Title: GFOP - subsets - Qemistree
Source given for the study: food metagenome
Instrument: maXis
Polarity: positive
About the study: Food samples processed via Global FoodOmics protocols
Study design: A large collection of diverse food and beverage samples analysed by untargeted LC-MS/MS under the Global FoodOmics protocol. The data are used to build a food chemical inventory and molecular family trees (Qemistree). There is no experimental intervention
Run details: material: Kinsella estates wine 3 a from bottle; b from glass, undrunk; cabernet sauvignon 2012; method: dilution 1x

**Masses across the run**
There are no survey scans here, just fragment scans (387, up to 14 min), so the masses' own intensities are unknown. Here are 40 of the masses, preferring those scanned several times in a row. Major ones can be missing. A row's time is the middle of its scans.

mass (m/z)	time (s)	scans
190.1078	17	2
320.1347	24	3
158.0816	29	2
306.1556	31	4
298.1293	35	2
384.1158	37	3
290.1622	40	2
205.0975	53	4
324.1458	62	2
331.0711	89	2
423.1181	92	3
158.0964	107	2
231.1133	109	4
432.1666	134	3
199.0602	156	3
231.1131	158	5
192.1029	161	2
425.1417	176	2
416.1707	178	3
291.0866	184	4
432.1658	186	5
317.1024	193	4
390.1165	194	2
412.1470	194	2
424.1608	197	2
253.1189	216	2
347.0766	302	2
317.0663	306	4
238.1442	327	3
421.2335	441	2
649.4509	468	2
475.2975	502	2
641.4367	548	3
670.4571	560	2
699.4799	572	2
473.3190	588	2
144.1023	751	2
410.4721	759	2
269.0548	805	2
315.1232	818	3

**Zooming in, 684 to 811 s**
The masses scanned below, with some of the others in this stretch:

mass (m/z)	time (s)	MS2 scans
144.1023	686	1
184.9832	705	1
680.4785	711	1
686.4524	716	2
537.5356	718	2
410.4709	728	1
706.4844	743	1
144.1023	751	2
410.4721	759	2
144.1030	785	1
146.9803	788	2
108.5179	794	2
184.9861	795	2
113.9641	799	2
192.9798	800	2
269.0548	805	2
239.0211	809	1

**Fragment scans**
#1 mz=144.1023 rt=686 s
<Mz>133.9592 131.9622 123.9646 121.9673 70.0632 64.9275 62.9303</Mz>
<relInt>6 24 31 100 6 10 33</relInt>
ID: Likely inorganic or metal-containing ion.

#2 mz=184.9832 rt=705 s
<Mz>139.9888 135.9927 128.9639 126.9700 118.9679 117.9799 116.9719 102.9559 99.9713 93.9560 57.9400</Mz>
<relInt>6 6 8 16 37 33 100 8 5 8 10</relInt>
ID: Likely inorganic or metal-containing ion.

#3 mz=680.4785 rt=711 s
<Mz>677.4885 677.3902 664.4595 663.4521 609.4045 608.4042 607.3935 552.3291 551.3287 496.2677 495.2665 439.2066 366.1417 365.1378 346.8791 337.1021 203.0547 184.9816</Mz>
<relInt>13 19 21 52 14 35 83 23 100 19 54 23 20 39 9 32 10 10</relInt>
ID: Likely Tris(2,4-di-tert-butylphenyl)phosphate, CC(C)(C)c1ccc(OP(=O)(Oc2ccc(C(C)(C)C)cc2C(C)(C)C)Oc2ccc(C(C)(C)C)cc2C(C)(C)C)c(C(C)(C)C)c1 (C42H63O4P, [M+NH4]+).

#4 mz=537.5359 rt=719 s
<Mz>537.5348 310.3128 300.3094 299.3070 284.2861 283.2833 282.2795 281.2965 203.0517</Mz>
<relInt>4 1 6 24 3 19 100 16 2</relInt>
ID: Tentatively N-[2-(hexadecanoylamino)ethyl]hexadecanamide, CCCCCCCCCCCCCCCC(=O)NCCNC(=O)CCCCCCCCCCCCCCC or a related isomer (C34H68N2O2, [M+H]+). Likely class: Fatty Acyls.
Peak formulas, by exact mass: 537.5348 C34H69N2O2+ precursor; 299.3070 C18H39N2O+; 282.2795 C18H36NO+; 281.2965 C18H37N2+

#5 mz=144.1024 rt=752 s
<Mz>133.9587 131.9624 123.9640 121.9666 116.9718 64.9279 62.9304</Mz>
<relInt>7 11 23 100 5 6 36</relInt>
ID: Likely inorganic or metal-containing ion.

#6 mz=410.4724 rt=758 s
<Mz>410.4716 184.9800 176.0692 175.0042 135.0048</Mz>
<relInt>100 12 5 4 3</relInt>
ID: Ion formula probably C28H60N+.

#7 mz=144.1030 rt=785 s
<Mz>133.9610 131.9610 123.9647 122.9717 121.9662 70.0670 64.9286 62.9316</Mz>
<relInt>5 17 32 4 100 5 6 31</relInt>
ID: Likely inorganic or metal-containing ion.

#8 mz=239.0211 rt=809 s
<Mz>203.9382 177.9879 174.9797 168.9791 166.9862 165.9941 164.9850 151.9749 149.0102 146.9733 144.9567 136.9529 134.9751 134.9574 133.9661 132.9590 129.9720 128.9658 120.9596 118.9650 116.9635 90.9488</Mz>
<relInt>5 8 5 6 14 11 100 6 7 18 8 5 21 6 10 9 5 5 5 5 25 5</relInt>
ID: Likely inorganic or metal-containing ion.

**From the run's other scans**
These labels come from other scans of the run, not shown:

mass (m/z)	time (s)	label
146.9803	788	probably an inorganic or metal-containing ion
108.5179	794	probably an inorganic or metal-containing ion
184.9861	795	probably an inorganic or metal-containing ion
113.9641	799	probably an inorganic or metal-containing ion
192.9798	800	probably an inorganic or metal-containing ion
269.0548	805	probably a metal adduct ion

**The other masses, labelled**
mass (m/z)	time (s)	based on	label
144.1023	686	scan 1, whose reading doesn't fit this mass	unassigned
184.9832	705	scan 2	probably an inorganic or metal-containing ion
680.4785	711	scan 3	likely Tris(2,4-di-tert-butylphenyl)phosphate, C42H63O4P [M+NH4]+, usually a lab contaminant
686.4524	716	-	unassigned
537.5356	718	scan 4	tentatively N-[2-(hexadecanoylamino)ethyl]hexadecanamide or an isomer, C34H68N2O2 [M+H]+, usually a lab contaminant
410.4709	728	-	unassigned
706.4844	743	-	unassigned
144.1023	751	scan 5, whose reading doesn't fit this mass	unassigned
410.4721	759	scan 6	tentatively C28H60N+
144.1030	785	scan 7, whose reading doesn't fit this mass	unassigned
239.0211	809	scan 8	probably an inorganic or metal-containing ion